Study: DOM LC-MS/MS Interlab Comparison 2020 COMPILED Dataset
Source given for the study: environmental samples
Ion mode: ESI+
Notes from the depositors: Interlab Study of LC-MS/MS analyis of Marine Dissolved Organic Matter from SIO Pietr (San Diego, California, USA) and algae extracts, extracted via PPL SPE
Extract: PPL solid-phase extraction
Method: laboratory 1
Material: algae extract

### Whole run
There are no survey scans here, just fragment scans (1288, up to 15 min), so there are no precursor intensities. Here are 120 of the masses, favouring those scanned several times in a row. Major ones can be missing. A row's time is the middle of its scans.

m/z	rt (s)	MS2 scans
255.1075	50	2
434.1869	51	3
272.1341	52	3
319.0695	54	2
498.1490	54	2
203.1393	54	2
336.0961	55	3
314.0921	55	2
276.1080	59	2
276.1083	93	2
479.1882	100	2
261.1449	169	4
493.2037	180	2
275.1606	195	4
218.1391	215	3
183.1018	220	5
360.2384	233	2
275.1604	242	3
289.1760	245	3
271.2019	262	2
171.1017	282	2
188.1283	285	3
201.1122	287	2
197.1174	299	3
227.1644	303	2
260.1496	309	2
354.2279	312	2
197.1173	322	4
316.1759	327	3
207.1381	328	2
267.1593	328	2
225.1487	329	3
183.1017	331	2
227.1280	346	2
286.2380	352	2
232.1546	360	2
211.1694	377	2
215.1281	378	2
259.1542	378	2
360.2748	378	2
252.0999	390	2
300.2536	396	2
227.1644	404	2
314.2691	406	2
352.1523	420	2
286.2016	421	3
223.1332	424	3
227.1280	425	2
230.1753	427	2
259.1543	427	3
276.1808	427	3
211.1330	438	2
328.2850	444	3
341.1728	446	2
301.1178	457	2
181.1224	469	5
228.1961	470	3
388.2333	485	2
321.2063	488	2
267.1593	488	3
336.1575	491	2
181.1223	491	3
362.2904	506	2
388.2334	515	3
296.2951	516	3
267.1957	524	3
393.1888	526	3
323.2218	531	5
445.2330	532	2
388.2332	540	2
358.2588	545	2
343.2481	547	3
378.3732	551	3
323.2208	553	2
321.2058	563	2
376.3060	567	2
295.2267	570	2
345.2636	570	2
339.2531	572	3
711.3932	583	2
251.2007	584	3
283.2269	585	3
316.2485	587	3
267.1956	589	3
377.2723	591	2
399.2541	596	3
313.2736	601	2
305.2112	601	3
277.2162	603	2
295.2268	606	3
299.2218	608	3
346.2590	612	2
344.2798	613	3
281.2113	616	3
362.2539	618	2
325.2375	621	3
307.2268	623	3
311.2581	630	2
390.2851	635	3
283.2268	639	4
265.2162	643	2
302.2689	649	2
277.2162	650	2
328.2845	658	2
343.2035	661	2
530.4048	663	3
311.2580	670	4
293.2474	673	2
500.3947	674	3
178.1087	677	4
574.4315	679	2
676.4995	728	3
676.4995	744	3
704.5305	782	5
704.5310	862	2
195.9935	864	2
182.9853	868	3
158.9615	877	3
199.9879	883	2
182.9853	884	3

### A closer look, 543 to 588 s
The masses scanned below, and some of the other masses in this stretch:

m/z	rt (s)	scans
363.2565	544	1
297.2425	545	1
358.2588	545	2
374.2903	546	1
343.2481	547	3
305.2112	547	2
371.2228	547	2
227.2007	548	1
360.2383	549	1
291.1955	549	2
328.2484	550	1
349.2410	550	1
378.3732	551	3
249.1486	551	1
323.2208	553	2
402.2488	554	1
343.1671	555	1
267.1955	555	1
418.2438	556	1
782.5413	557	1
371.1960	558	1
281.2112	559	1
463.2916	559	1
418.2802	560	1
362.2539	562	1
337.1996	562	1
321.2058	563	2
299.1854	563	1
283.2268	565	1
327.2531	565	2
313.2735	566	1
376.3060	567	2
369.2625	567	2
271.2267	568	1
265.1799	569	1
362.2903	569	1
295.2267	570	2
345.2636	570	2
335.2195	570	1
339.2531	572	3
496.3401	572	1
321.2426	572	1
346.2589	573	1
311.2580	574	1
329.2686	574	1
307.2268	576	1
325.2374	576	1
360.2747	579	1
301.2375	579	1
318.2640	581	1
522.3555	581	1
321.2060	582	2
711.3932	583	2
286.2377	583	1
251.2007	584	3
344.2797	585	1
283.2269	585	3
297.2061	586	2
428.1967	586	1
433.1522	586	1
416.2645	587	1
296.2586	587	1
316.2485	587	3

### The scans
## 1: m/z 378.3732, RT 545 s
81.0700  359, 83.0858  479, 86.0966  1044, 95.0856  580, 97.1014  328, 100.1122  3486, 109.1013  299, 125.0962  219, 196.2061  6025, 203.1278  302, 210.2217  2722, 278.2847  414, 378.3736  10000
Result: Tentative composition C25H48NO+. (p = 0.69).
Annotated peaks: 81.0700 C6H9+; 83.0858 C6H11+; 86.0966 C5H12N+; 95.0856 C7H11+; 97.1014 C7H13+; 100.1122 C6H14N+; 109.1013 C8H13+; 196.2061 C13H26N+; 210.2217 C14H28N+; 278.2847 C19H36N+; 378.3736 C25H48NO+ precursor

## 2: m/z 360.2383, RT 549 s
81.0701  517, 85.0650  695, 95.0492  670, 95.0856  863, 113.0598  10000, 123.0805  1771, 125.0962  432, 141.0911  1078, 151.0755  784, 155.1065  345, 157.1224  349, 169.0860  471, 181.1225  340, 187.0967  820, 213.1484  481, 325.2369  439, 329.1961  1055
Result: Likely formula C18H30O6 ([M+NH4]+, ion C18H34NO6+). (p = 0.84).
Annotated peaks: 81.0701 C6H9+; 85.0650 C5H9O+; 95.0492 C6H7O+; 95.0856 C7H11+; 113.0598 C6H9O2+; 123.0805 C8H11O+; 125.0962 C8H13O+; 141.0911 C8H13O2+; 151.0755 C9H11O2+; 169.0860 C9H13O3+; 187.0967 C9H15O4+; 213.1484 C12H21O3+; 329.1961 C17H29O6+ (CH5N lost)

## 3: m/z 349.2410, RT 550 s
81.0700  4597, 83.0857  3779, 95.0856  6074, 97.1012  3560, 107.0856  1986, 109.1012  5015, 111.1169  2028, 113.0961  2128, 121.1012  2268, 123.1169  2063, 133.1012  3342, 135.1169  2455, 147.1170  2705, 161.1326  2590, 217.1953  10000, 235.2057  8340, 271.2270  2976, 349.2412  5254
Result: Tentative composition C17H34NO6+. The selected precursor is its M+1 isotope peak. (p = 0.56)

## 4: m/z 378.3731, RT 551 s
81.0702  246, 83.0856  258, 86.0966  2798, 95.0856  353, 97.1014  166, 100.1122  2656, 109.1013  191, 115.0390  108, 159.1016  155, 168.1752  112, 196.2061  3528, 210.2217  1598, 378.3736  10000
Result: Tentative composition C25H48NO+. (p = 0.90).
Annotated peaks: 81.0702 C6H9+; 83.0856 C6H11+; 86.0966 C5H12N+; 95.0856 C7H11+; 97.1014 C7H13+; 100.1122 C6H14N+; 109.1013 C8H13+; 196.2061 C13H26N+; 210.2217 C14H28N+; 378.3736 C25H48NO+ precursor

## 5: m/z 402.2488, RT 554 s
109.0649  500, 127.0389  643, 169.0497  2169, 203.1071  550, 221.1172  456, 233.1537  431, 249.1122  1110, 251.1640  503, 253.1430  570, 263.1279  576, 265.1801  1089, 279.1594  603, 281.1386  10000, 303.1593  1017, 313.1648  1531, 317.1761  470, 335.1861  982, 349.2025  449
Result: Likely formula C20H32O7 ([M+NH4]+, ion C20H36NO7+). Much of the strong signal is not assigned to this ion.

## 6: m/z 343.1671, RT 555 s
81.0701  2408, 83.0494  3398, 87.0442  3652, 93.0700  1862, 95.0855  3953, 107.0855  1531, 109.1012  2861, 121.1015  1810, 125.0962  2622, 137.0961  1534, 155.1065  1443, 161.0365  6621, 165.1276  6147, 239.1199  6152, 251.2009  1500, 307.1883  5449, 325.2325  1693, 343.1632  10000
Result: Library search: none. Tentative formulas, best first: C17H28O5P+ 0.86; C18H28ClO4+ 0.11. If C17H28O5P+: assigned ions: 251.2009 C16H27O2+, 165.1276 C11H17O+, 161.0365 C6H10O3P+, 155.1065 C9H15O2+, 137.0961 C9H13O+, 125.0962 C8H13O+, 109.1012 C8H13+, 107.0855 C8H11+, 95.0855 C7H11+, 93.0700 C7H9+, 87.0442 C4H7O2+, 83.0494 C5H7O+, 81.0701 C6H9+.

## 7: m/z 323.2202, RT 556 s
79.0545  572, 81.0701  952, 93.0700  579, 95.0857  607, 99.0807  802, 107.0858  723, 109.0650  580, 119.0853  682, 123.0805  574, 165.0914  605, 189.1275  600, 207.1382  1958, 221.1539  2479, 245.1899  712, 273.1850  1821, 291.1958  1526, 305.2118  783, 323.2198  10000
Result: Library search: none. Formula: undetermined. By mass alone: 165.0914 C10H13O2+, 123.0805 C8H11O+, 119.0853 C9H11+, 109.0650 C7H9O+, 107.0858 C8H11+, 99.0807 C6H11O+, 95.0857 C7H11+, 93.0700 C7H9+, 81.0701 C6H9+, 79.0545 C6H7+.

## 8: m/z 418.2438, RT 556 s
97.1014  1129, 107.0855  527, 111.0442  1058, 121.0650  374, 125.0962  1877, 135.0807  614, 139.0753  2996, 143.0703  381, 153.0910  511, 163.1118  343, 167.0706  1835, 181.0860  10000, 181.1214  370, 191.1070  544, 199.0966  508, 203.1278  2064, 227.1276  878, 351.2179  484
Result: Likely formula C20H32O8 ([M+NH4]+, ion C20H36NO8+). (p = 0.89).
Annotated peaks: 97.1014 C7H13+; 107.0855 C8H11+; 111.0442 C6H7O2+; 125.0962 C8H13O+; 135.0807 C9H11O+; 139.0753 C8H11O2+; 153.0910 C9H13O2+; 167.0706 C9H11O3+; 181.0860 C10H13O3+; 191.1070 C12H15O2+; 199.0966 C10H15O4+; 203.1278 C10H19O4+; 227.1276 C12H19O4+

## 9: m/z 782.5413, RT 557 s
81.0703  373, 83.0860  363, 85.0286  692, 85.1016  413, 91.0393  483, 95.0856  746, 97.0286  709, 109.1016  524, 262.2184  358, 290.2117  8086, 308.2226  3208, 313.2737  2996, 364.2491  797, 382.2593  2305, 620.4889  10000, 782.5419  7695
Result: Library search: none. Formula: undetermined. Neutral losses: C6H10O5 to 620.4889. By mass alone: 109.1016 C8H13+, 97.0286 C5H5O2+, 95.0856 C7H11+, 85.0286 C4H5O2+.

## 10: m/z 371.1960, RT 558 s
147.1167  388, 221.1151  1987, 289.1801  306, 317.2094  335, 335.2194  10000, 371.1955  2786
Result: Likely formula C18H33ClO4 ([M+Na]+, ion C18H33ClNaO4+). (p = 0.84).
Ranked candidates for C18H33ClO4 [M+Na]+: CCCCCC(O)C(Cl)C=CC(O)CCCCCCCC(=O)O (in silico) (0.05); CCCCCC(O)C=CC(Cl)C(O)CCCCCCCC(=O)O (in silico) (0.03); CCCCCC(Cl)C(O)C=CC(O)CCCCCCCC(=O)O (in silico) (0.03); something else (0.89)
Annotated peaks: 221.1151 C11H18NaO3+; 335.2194 C18H32NaO4+ (HCl lost); 371.1955 C18H33ClNaO4+ precursor

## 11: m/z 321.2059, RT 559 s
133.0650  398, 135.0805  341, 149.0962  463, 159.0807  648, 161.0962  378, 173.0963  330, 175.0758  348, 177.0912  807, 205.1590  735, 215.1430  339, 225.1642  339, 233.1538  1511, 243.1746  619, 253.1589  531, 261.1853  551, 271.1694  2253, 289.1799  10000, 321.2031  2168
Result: Likely formula C19H28O4 ([M+H]+, ion C19H29O4+). (p = 0.88).
Annotated peaks: 149.0962 C10H13O+; 159.0807 C11H11O+; 177.0912 C11H13O2+; 205.1590 C14H21O+; 233.1538 C15H21O2+ (C4H8O2 lost); 243.1746 C17H23O+ (C2H6O3 lost); 253.1589 C18H21O+; 261.1853 C17H25O2+ (C2H4O2 lost); 271.1694 C18H23O2+; 289.1799 C18H25O3+ (CH4O lost); 321.2031 C19H29O4+ precursor

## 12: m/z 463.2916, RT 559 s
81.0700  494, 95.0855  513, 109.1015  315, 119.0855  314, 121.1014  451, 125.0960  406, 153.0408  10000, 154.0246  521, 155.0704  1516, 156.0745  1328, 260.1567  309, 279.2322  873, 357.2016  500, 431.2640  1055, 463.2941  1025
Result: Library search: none. Tentative formulas, best first: C24H39N4O5+ 0.11. By mass alone: 155.0704 C8H11O3+, 95.0855 C7H11+.

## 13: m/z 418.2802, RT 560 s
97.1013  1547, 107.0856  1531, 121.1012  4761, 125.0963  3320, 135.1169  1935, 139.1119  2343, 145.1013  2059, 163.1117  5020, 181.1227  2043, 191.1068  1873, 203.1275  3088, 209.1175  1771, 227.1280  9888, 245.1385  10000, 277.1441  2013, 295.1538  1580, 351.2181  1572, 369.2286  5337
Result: Likely formula C21H36O7 ([M+NH4]+, ion C21H40NO7+). (p = 0.89).
Annotated peaks: 97.1013 C7H13+; 107.0856 C8H11+; 125.0963 C8H13O+; 135.1169 C10H15+; 139.1119 C9H15O+; 145.1013 C11H13+; 163.1117 C11H15O+; 181.1227 C11H17O2+; 191.1068 C12H15O2+; 203.1275 C10H19O4+; 209.1175 C12H17O3+; 227.1280 C12H19O4+; 245.1385 C12H21O5+; 351.2181 C20H31O5+; 369.2286 C20H33O6+

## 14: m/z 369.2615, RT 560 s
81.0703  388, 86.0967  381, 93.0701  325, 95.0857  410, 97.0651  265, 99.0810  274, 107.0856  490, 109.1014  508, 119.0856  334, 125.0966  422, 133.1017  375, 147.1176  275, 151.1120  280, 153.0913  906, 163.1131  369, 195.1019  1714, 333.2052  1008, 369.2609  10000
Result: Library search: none. Formula: undetermined. By mass alone: 153.0913 C9H13O2+, 151.1120 C10H15O+, 133.1017 C10H13+, 125.0966 C8H13O+, 119.0856 C9H11+, 109.1014 C8H13+, 107.0856 C8H11+, 99.0810 C6H11O+, 97.0651 C6H9O+, 95.0857 C7H11+, 93.0701 C7H9+, 86.0967 C5H12N+, 81.0703 C6H9+. Possible markers: 86.0967 (leucine or isoleucine immonium).

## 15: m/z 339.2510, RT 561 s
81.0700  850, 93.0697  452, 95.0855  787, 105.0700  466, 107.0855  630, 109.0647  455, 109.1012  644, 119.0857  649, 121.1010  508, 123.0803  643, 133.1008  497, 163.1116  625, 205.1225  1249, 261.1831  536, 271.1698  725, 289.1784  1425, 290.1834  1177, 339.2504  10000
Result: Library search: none. Formula: undetermined. By mass alone: 163.1116 C11H15O+, 133.1008 C10H13+, 123.0803 C8H11O+, 119.0857 C9H11+, 109.1012 C8H13+, 109.0647 C7H9O+, 107.0855 C8H11+, 105.0700 C8H9+, 95.0855 C7H11+, 93.0697 C7H9+, 81.0700 C6H9+.

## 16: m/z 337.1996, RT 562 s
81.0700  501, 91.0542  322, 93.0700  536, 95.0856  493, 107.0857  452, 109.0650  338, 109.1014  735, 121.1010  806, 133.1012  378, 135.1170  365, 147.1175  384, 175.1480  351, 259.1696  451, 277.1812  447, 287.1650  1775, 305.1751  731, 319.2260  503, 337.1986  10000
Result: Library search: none. Formula: undetermined. Neutral losses: C6H10O5 to 175.1480. By mass alone: 147.1175 C11H15+, 135.1170 C10H15+, 133.1012 C10H13+, 109.1014 C8H13+, 109.0650 C7H9O+, 107.0857 C8H11+, 95.0856 C7H11+, 93.0700 C7H9+, 91.0542 C7H7+, 81.0700 C6H9+. Possible markers: 91.0542 (benzyl or tropylium).

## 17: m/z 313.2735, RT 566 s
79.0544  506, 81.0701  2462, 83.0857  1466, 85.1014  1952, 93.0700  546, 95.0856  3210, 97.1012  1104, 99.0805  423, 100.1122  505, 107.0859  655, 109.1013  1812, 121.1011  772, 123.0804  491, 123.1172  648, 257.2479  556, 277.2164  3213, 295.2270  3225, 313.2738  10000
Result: Ion formula C19H37O3+; adduct and structure open. (p = 0.99).
Annotated peaks: 79.0544 C6H7+; 81.0701 C6H9+; 83.0857 C6H11+; 85.1014 C6H13+; 93.0700 C7H9+; 95.0856 C7H11+; 97.1012 C7H13+; 99.0805 C6H11O+; 107.0859 C8H11+; 109.1013 C8H13+; 123.0804 C8H11O+; 123.1172 C9H15+; 257.2479 C16H33O2+ (C3H4O lost); 313.2738 C19H37O3+ precursor

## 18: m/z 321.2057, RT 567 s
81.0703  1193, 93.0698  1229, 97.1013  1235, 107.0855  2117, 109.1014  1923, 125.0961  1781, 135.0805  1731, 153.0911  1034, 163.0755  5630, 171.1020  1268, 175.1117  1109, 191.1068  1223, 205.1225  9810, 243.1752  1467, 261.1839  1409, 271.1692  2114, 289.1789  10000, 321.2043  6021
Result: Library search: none. Formula: undetermined. Neutral losses: CH4O to 289.1789, C2H4O2 to 261.1839. By mass alone: 171.1020 C9H15O3+, 135.0805 C9H11O+, 125.0961 C8H13O+, 109.1014 C8H13+, 107.0855 C8H11+, 97.1013 C7H13+, 93.0698 C7H9+, 81.0703 C6H9+.

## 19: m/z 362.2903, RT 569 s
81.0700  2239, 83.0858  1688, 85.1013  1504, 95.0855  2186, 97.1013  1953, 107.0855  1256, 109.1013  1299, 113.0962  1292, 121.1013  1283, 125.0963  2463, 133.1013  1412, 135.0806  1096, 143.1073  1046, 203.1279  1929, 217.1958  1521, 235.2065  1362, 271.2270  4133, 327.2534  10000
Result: A weak lead: MG 16:1;O, C19H36O5, [M+NH4]+. (p = 0.65).
Annotated peaks: 81.0700 C6H9+; 83.0858 C6H11+; 85.1013 C6H13+; 95.0855 C7H11+; 97.1013 C7H13+; 107.0855 C8H11+; 109.1013 C8H13+; 113.0962 C7H13O+; 125.0963 C8H13O+; 133.1013 C10H13+; 135.0806 C9H11O+; 143.1073 C8H15O2+; 203.1279 C10H19O4+; 217.1958 C16H25+; 235.2065 C16H27O+; 271.2270 C16H31O3+ (C3H9NO2 lost); 327.2534 C19H35O4+ (H2O + NH3 lost)

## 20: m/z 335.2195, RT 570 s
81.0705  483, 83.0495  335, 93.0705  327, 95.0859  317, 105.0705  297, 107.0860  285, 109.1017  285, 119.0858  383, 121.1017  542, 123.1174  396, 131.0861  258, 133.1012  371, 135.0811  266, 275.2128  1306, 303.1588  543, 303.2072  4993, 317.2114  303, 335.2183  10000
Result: Ion formula C18H32NaO4+; adduct and structure open. This ion alone may not settle the call.

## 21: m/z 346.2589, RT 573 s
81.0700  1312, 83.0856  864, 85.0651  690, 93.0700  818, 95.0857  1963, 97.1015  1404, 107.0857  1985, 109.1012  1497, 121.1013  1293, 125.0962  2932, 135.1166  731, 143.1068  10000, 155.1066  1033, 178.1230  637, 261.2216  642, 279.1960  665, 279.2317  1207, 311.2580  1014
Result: Likely formula C18H32O5 ([M+NH4]+, ion C18H36NO5+). (p = 0.76).
Annotated peaks: 81.0700 C6H9+; 83.0856 C6H11+; 85.0651 C5H9O+; 93.0700 C7H9+; 95.0857 C7H11+; 97.1015 C7H13+; 107.0857 C8H11+; 109.1012 C8H13+; 125.0962 C8H13O+; 135.1166 C10H15+; 143.1068 C8H15O2+; 155.1066 C9H15O2+; 178.1230 C11H16NO+; 279.1960 C17H27O3+

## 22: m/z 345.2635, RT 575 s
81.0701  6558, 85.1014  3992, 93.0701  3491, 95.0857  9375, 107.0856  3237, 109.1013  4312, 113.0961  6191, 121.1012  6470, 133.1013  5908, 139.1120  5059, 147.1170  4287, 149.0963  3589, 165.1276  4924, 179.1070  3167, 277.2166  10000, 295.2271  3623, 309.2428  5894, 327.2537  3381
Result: Comes out with scan 19, and together they fit one molecule, C19H36O5, as [M+NH4]+ there and [M+H]+ here. A weak lead: FA 18:1;O3 methyl ester, C19H36O5, [M+H]+. (p = 0.54).
Annotated peaks: 81.0701 C6H9+; 85.1014 C6H13+; 93.0701 C7H9+; 95.0857 C7H11+; 107.0856 C8H11+; 109.1013 C8H13+; 113.0961 C7H13O+; 133.1013 C10H13+; 139.1120 C9H15O+; 147.1170 C11H15+; 149.0963 C10H13O+; 165.1276 C11H17O+; 179.1070 C11H15O2+; 277.2166 C18H29O2+; 295.2271 C18H31O3+; 309.2428 C19H33O3+ (2 H2O lost); 327.2537 C19H35O4+ (H2O lost)

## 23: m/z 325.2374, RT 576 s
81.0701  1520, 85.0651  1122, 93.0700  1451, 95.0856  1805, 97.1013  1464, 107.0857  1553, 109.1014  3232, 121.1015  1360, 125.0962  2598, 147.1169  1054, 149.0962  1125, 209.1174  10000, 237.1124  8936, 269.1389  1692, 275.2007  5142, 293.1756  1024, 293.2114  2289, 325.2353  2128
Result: Likely formula C19H32O4 ([M+H]+, ion C19H33O4+). (p = 0.75).
Annotated peaks: 81.0701 C6H9+; 85.0651 C5H9O+; 93.0700 C7H9+; 95.0856 C7H11+; 97.1013 C7H13+; 107.0857 C8H11+; 109.1014 C8H13+; 125.0962 C8H13O+; 147.1169 C11H15+; 149.0962 C10H13O+; 209.1174 C12H17O3+; 275.2007 C18H27O2+; 293.2114 C18H29O3+ (CH4O lost); 325.2353 C19H33O4+ precursor

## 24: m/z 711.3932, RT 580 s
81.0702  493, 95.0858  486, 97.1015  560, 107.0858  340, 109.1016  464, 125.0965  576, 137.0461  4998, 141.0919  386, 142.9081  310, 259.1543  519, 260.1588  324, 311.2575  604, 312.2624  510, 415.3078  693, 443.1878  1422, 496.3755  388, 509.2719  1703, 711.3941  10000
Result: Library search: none. Tentative formulas, best first: C33H55N6O11+ 0.09. By mass alone: 137.0461 C5H5N4O+, 125.0965 C8H13O+, 109.1016 C8H13+, 107.0858 C8H11+, 97.1015 C7H13+, 95.0858 C7H11+, 81.0702 C6H9+.

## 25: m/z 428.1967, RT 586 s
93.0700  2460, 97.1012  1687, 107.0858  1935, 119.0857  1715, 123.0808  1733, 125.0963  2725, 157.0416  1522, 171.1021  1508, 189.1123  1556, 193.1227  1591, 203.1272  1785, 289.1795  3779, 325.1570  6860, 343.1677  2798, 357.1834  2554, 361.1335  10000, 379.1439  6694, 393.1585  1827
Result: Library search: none. Formula: undetermined. By mass alone: 171.1021 C9H15O3+, 125.0963 C8H13O+, 123.0808 C8H11O+, 119.0857 C9H11+, 107.0858 C8H11+, 97.1012 C7H13+, 93.0700 C7H9+.

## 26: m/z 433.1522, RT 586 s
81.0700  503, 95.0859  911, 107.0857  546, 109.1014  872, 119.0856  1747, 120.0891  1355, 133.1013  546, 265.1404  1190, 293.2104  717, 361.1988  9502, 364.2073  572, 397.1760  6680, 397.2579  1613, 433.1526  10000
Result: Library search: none. Formula: undetermined. Neutral losses: HCl to 397.1760. By mass alone: 133.1013 C10H13+, 119.0856 C9H11+, 109.1014 C8H13+, 107.0857 C8H11+, 95.0859 C7H11+, 81.0700 C6H9+.

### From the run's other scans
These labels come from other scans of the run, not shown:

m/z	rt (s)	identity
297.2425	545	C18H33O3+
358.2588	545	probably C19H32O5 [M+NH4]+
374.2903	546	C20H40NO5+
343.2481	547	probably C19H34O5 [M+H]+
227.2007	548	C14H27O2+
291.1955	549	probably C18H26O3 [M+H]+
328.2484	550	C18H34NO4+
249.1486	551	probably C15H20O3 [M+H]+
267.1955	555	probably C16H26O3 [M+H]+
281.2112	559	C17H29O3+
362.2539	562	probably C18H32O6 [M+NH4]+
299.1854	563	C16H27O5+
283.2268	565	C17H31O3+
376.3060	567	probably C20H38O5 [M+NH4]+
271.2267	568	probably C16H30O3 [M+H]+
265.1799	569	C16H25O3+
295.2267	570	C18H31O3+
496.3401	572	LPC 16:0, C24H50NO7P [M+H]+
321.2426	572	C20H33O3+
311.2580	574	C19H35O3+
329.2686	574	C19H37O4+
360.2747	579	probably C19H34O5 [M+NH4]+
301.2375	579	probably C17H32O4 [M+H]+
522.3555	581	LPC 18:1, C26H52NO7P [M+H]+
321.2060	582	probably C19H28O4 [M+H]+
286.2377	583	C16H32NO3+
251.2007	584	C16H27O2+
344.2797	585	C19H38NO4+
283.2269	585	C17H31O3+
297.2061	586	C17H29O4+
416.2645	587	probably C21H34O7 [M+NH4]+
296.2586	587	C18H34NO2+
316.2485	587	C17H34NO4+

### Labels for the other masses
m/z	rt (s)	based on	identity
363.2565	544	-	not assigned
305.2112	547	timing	probably [M+H-2H2O]+ of the molecule that gives 358.2588 (C19H32O5)
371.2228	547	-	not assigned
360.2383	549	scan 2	probably C18H30O6 [M+NH4]+
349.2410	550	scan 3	perhaps an isotope peak of C17H34NO6+
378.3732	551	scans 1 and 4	tentatively C25H48NO+
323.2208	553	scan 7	not assigned
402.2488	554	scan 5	probably C20H32O7 [M+NH4]+ (the spectrum may be mixed)
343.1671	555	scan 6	not assigned
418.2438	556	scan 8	probably C20H32O8 [M+NH4]+
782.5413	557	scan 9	not assigned
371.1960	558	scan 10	probably C18H33ClO4 [M+Na]+
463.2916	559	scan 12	not assigned
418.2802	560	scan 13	probably C21H36O7 [M+NH4]+
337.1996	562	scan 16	not assigned
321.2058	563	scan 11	probably C19H28O4 [M+H]+
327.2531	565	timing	probably [M+H-H2O]+ of the molecule that gives 345.2636 (tentatively FA 18:1;O3 methyl ester)
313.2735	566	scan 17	C19H37O3+
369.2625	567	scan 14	not assigned
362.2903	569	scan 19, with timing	probably [M+NH4]+ of the molecule that gives 345.2636 (tentatively FA 18:1;O3 methyl ester)
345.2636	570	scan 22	tentatively FA 18:1;O3 methyl ester, C19H36O5 [M+H]+
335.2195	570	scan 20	probably C18H32NaO4+
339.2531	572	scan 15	not assigned
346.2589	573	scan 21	probably C18H32O5 [M+NH4]+
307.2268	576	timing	probably [M+H-H2O]+ of the molecule that gives 325.2374 (C19H32O4)
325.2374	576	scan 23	probably C19H32O4 [M+H]+
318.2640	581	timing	probably [M+NH4]+ of the molecule that gives 301.2375 (C17H32O4)
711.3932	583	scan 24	not assigned
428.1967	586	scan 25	not assigned
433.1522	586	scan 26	not assigned

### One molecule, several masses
- At 545 s, 2 masses probably come from one molecule, C19H32O5: 358.2588 [M+NH4]+ and 305.2112 [M+H-2H2O]+.
- At 570 s, 3 masses probably come from one molecule, tentatively FA 18:1;O3 methyl ester (C19H36O5): 345.2636 [M+H]+, 362.2903 [M+NH4]+ and 327.2531 [M+H-H2O]+.
- At 576 s, 2 masses probably come from one molecule, C19H32O4: 325.2374 [M+H]+ and 307.2268 [M+H-H2O]+.
- At 579 s, 2 masses probably come from one molecule, C17H32O4: 301.2375 [M+H]+ and 318.2640 [M+NH4]+.